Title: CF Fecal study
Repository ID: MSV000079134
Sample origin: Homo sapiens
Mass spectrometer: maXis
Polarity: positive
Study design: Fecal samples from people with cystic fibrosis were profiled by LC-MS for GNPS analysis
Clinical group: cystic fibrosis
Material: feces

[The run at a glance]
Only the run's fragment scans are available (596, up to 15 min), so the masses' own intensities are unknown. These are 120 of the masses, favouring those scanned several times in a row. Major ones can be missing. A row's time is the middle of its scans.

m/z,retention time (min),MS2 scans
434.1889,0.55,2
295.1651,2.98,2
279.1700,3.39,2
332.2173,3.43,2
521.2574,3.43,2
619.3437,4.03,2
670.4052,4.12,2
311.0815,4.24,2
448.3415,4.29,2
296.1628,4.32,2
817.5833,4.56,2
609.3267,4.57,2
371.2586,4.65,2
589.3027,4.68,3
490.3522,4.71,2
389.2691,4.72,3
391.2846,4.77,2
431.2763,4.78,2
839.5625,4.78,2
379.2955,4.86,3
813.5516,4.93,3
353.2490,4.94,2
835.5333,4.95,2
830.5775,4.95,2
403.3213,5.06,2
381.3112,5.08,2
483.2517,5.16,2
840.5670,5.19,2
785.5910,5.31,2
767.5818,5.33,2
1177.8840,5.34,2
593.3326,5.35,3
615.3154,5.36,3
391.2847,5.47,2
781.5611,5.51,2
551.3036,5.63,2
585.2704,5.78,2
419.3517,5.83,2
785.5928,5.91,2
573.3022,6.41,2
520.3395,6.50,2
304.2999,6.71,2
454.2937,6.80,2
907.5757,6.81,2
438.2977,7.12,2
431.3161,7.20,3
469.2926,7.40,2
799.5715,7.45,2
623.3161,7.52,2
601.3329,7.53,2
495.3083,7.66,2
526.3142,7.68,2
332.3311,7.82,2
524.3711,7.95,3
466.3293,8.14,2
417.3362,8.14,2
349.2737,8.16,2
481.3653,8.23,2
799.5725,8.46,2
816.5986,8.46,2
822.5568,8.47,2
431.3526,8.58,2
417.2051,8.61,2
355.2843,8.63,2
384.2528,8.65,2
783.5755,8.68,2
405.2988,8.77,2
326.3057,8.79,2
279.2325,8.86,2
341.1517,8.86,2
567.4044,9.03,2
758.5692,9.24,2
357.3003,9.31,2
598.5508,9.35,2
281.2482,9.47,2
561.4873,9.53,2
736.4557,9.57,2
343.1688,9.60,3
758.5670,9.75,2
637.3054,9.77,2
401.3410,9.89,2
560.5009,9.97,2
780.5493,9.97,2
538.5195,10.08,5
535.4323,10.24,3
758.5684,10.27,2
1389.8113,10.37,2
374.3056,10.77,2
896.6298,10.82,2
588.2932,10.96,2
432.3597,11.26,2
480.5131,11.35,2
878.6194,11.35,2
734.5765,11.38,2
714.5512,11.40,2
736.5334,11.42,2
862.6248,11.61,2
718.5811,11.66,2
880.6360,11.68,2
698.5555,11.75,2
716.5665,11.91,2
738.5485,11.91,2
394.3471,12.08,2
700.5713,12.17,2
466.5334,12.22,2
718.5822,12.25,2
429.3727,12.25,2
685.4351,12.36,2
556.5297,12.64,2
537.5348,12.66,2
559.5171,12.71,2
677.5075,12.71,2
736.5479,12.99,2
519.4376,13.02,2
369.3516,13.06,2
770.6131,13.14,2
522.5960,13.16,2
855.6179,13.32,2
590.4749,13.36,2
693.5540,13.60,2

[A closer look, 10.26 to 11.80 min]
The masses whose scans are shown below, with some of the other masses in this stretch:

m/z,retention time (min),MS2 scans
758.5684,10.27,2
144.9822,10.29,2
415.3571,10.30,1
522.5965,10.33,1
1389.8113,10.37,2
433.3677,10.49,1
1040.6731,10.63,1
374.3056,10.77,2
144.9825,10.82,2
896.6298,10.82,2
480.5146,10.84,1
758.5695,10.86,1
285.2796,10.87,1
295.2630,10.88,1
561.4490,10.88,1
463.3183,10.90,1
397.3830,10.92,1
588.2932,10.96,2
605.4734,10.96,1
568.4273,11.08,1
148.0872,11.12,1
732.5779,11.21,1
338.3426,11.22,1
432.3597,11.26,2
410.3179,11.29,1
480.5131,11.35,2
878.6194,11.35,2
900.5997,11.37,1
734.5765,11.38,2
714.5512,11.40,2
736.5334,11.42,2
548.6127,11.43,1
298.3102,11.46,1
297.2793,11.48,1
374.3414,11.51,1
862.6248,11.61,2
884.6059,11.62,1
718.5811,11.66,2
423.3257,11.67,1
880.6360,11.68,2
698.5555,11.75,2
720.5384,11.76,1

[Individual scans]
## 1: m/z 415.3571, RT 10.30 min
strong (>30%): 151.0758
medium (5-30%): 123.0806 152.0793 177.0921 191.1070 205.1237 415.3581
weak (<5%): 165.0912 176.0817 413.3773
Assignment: Tentative composition C28H47O2+. This scan alone may not settle the call. Confidence 0.75.
Structure candidates for C28H46O2 [M+H]+, most likely first:
CC(C)=CCCC(C)CCCC(C)CCCC1(C)CCc2cc(O)c(C)c(C)c2O1 0.08
CC(=CCCC(C)CCCC1(C)CCc2cc(O)c(C)c(C)c2O1)CCCC(C)C 0.07
CC(=CCCC1(C)CCc2cc(O)c(C)c(C)c2O1)CCCC(C)CCCC(C)C 0.07
CC(=CCCC(C)CCCC1(C)CCc2c(C)c(O)cc(C)c2O1)CCCC(C)C 0.04
CC(=CCC1=C(C)C(=O)C(C)=CC1=O)CCCC(C)CCCC(C)CCCC(C)C 0.03
not listed 0.71
Assigned peaks:
m/z 415.3581 precursor
m/z 191.1070 C12H15O2+
m/z 165.0912 C10H13O2+
m/z 151.0758 C9H11O2+
m/z 123.0806 C8H11O+

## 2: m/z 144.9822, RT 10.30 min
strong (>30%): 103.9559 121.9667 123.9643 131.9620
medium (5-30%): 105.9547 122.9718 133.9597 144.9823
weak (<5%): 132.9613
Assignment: Likely inorganic or metal-containing ion. Confidence 0.80.

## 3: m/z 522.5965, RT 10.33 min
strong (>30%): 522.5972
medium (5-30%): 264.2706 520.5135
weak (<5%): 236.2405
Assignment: Tentative composition C36H76N+.

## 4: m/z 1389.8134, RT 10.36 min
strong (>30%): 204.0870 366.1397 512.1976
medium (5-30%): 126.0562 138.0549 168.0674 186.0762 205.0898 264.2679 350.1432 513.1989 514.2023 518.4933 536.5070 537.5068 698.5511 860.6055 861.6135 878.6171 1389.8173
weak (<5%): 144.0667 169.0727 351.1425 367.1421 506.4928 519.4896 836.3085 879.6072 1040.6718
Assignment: Tentatively Fuc-GA1 t18:0/16:1, CCCCCCC=CCCCCCCCC(=O)NC(COC1OC(CO)C(OC2OC(CO)C(OC3OC(CO)C(O)C(OC4OC(CO)C(O)C(O)C4OC4OC(C)C(O)C(O)C4O)C3NC(C)=O)C(O)C2O)C(O)C1O)C(O)C(O)CCCCCCCCCCCCCC or a related isomer (C66H120N2O28, [M+H]+). Confidence 0.52.
Structure candidates for C66H120N2O28 [M+H]+, most likely first:
Fuc-GA1 t18:0/16:1, CCCCCCC=CCCCCCCCC(=O)NC(COC1OC(CO)C(OC2OC(CO)C(OC3OC(CO)C(O)C(OC4OC(CO)C(O)C(O)C4OC4OC(C)C(O)C(O)C4O)C3NC(C)=O)C(O)C2O)C(O)C1O)C(O)C(O)CCCCCCCCCCCCCC 0.15
not listed 0.85
Assigned peaks:
m/z 1389.8173 precursor
m/z 1040.6718 C52H98NO19+
m/z 878.6171 C46H88NO14+
m/z 518.4933 C34H64NO2+
m/z 512.1976 C20H34NO14+
m/z 506.4928 C33H64NO2+
m/z 366.1397 C14H24NO10+
m/z 350.1432 C14H24NO9+
m/z 264.2679 C18H34N+
m/z 204.0870 C8H14NO5+
m/z 186.0762 C8H12NO4+
m/z 138.0549 C7H8NO2+

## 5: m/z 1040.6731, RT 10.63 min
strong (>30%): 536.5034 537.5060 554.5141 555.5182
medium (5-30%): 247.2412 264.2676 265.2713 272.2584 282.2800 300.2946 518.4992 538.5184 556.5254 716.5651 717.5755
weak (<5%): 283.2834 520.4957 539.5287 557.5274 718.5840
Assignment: Tentative composition C52H98NO19+. Some main peaks are unassigned, so the spectrum may be mixed.

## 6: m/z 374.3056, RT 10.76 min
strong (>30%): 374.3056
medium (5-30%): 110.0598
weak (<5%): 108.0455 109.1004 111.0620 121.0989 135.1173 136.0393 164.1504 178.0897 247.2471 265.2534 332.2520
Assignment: Ion formula C24H40NO2+; adduct and structure open. This scan alone may not settle the call. Confidence 0.97.
Assigned peaks:
m/z 374.3056 precursor
m/z 265.2534 C18H33O+
m/z 136.0393 C7H6NO2+
m/z 135.1173 C10H15+
m/z 110.0598 C6H8NO+
m/z 109.1004 C8H13+

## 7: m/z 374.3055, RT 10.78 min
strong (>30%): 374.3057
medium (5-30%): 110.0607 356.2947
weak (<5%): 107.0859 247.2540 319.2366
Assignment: Ion formula C24H40NO2+; adduct and structure open. Confidence 0.99.
Assigned peaks:
m/z 374.3057 precursor
m/z 356.2947 C24H38NO+ (H2O lost)
m/z 110.0607 C6H8NO+
m/z 107.0859 C8H11+

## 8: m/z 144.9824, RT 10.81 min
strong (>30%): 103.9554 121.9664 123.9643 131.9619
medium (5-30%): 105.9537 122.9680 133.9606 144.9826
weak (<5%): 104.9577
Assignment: Likely inorganic or metal-containing ion. Confidence 0.80.

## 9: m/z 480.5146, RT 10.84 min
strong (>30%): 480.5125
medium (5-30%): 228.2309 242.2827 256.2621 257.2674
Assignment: Tentatively N-hexadecylhexadecanamide, CCCCCCCCCCCCCCCCNC(=O)CCCCCCCCCCCCCCC or a related isomer (C32H65NO, [M+H]+). Confidence 0.59. Class: Fatty Acyls.
Assigned peaks:
m/z 480.5125 precursor
m/z 256.2621 C16H34NO+
m/z 228.2309 C14H30NO+

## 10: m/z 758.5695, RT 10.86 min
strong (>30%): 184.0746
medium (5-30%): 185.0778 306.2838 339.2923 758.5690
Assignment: Ion formula C42H81NO8P+; adduct and structure open. This scan alone may not settle the call.

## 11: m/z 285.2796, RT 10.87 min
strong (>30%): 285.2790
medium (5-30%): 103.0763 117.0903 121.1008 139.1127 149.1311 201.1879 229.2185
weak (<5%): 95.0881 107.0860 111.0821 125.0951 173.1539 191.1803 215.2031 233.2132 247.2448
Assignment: C18H37O2+; most likely C18H36O2 as [M+H]+. No structure assigned.

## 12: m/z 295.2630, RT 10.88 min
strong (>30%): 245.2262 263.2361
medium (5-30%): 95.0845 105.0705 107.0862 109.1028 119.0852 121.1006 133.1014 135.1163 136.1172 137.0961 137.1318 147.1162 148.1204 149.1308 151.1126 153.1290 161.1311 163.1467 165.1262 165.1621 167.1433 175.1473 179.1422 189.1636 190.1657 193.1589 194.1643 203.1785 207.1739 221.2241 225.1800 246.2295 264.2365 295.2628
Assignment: C19H35O2+; most likely C19H34O2 as [M+H]+. No structure assigned. Confidence 0.77.
Assigned peaks:
m/z 295.2628 precursor
m/z 263.2361 C18H31O+ (CH4O lost)
m/z 245.2262 C18H29+
m/z 207.1739 C14H23O+ (C5H12O lost)
m/z 193.1589 C13H21O+
m/z 179.1422 C12H19O+
m/z 167.1433 C11H19O+
m/z 151.1126 C10H15O+
m/z 147.1162 C11H15+
m/z 137.1318 C10H17+
m/z 137.0961 C9H13O+
m/z 135.1163 C10H15+
m/z 133.1014 C10H13+
m/z 121.1006 C9H13+
m/z 119.0852 C9H11+
m/z 107.0862 C8H11+
m/z 105.0705 C8H9+

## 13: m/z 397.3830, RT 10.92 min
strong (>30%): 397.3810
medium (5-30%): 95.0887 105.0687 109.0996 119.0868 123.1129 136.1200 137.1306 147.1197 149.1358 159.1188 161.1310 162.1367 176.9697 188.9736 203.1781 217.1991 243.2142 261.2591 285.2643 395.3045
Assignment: Tentative composition C29H49+.

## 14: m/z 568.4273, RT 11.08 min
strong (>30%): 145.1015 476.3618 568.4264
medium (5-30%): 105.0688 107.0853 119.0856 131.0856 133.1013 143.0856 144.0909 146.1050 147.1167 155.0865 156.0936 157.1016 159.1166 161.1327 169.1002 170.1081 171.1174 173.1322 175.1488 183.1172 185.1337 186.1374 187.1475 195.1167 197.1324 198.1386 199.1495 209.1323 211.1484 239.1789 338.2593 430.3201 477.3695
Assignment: By mass alone: 173.1322 C13H17+, 171.1174 C13H15+, 161.1327 C12H17+, 159.1166 C12H15+, 157.1016 C12H13+, 147.1167 C11H15+, 145.1015 C11H13+, 143.0856 C11H11+, 133.1013 C10H13+, 131.0856 C10H11+, 119.0856 C9H11+, 107.0853 C8H11+.

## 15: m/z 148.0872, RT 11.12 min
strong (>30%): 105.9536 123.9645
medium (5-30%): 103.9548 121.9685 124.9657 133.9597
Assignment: Likely inorganic or metal-containing ion. Confidence 0.80.

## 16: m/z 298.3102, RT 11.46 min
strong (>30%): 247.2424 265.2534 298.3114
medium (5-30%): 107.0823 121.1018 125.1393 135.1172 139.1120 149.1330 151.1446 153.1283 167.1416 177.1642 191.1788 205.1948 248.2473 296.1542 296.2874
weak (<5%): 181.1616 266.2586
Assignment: Unknown.

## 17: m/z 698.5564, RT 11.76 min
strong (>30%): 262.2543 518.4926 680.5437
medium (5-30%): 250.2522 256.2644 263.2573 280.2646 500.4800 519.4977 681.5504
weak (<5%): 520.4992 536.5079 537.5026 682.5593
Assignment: Ion formula C40H76NO8+; adduct and structure open.

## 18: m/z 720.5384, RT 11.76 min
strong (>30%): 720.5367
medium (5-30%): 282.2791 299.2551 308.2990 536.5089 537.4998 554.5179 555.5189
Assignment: Ion formula C40H75NNaO8+; adduct and structure open. Another ion of the same compound would help confirm this.

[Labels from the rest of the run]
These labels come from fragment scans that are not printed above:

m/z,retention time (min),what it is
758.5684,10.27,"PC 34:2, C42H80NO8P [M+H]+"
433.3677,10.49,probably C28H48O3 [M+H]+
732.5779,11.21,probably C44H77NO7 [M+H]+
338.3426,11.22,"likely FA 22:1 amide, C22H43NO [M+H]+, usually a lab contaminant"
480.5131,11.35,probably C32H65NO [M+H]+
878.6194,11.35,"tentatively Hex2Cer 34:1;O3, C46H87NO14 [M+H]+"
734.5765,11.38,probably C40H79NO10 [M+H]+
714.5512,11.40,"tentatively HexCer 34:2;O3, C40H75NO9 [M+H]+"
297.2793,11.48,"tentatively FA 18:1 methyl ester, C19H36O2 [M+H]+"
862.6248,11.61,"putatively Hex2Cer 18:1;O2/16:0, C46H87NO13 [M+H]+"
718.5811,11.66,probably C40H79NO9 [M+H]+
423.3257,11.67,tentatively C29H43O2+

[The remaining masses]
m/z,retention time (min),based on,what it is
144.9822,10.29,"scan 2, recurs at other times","probably an inorganic or metal-containing ion (perhaps background, or a peak's tail)"
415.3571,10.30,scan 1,tentatively C28H47O2+
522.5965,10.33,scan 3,tentatively C36H76N+
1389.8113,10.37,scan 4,"tentatively Fuc-GA1 t18:0/16:1 or an isomer, C66H120N2O28 [M+H]+"
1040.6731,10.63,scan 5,tentatively C52H98NO19+ (the spectrum may be mixed)
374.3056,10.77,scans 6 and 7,probably C24H40NO2+
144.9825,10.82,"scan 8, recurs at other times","probably an inorganic or metal-containing ion (perhaps background, or a peak's tail)"
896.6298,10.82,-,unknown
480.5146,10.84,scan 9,"tentatively N-hexadecylhexadecanamide or an isomer, C32H65NO [M+H]+, usually a lab contaminant"
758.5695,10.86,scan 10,probably C42H81NO8P+
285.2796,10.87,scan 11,probably C18H36O2 [M+H]+
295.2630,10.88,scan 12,probably C19H34O2 [M+H]+
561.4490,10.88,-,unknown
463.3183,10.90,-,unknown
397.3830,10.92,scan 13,tentatively C29H49+
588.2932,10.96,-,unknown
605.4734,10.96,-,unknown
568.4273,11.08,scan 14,unknown
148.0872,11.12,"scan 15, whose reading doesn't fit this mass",unknown
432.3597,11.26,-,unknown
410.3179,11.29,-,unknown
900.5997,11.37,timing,probably [M+Na]+ of the molecule that gives 878.6194 (tentatively Hex2Cer 34:1;O3)
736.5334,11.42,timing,probably [M+Na]+ of the molecule that gives 714.5512 (tentatively HexCer 34:2;O3)
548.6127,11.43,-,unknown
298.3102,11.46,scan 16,unknown
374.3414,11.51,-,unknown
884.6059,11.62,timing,probably [M+Na]+ of the molecule that gives 862.6248 (putatively Hex2Cer 18:1;O2/16:0)
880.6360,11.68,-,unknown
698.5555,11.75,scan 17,probably C40H76NO8+
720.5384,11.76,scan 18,probably C40H75NNaO8+

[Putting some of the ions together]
- At 11.35 min, 2 masses probably come from one molecule, tentatively Hex2Cer 34:1;O3 (C46H87NO14): 878.6194 [M+H]+ and 900.5997 [M+Na]+.
- At 11.40 min, 2 masses probably come from one molecule, tentatively HexCer 34:2;O3 (C40H75NO9): 714.5512 [M+H]+ and 736.5334 [M+Na]+.
- At 11.61 min, 2 masses probably come from one molecule, putatively Hex2Cer 18:1;O2/16:0 (C46H87NO13): 862.6248 [M+H]+ and 884.6059 [M+Na]+.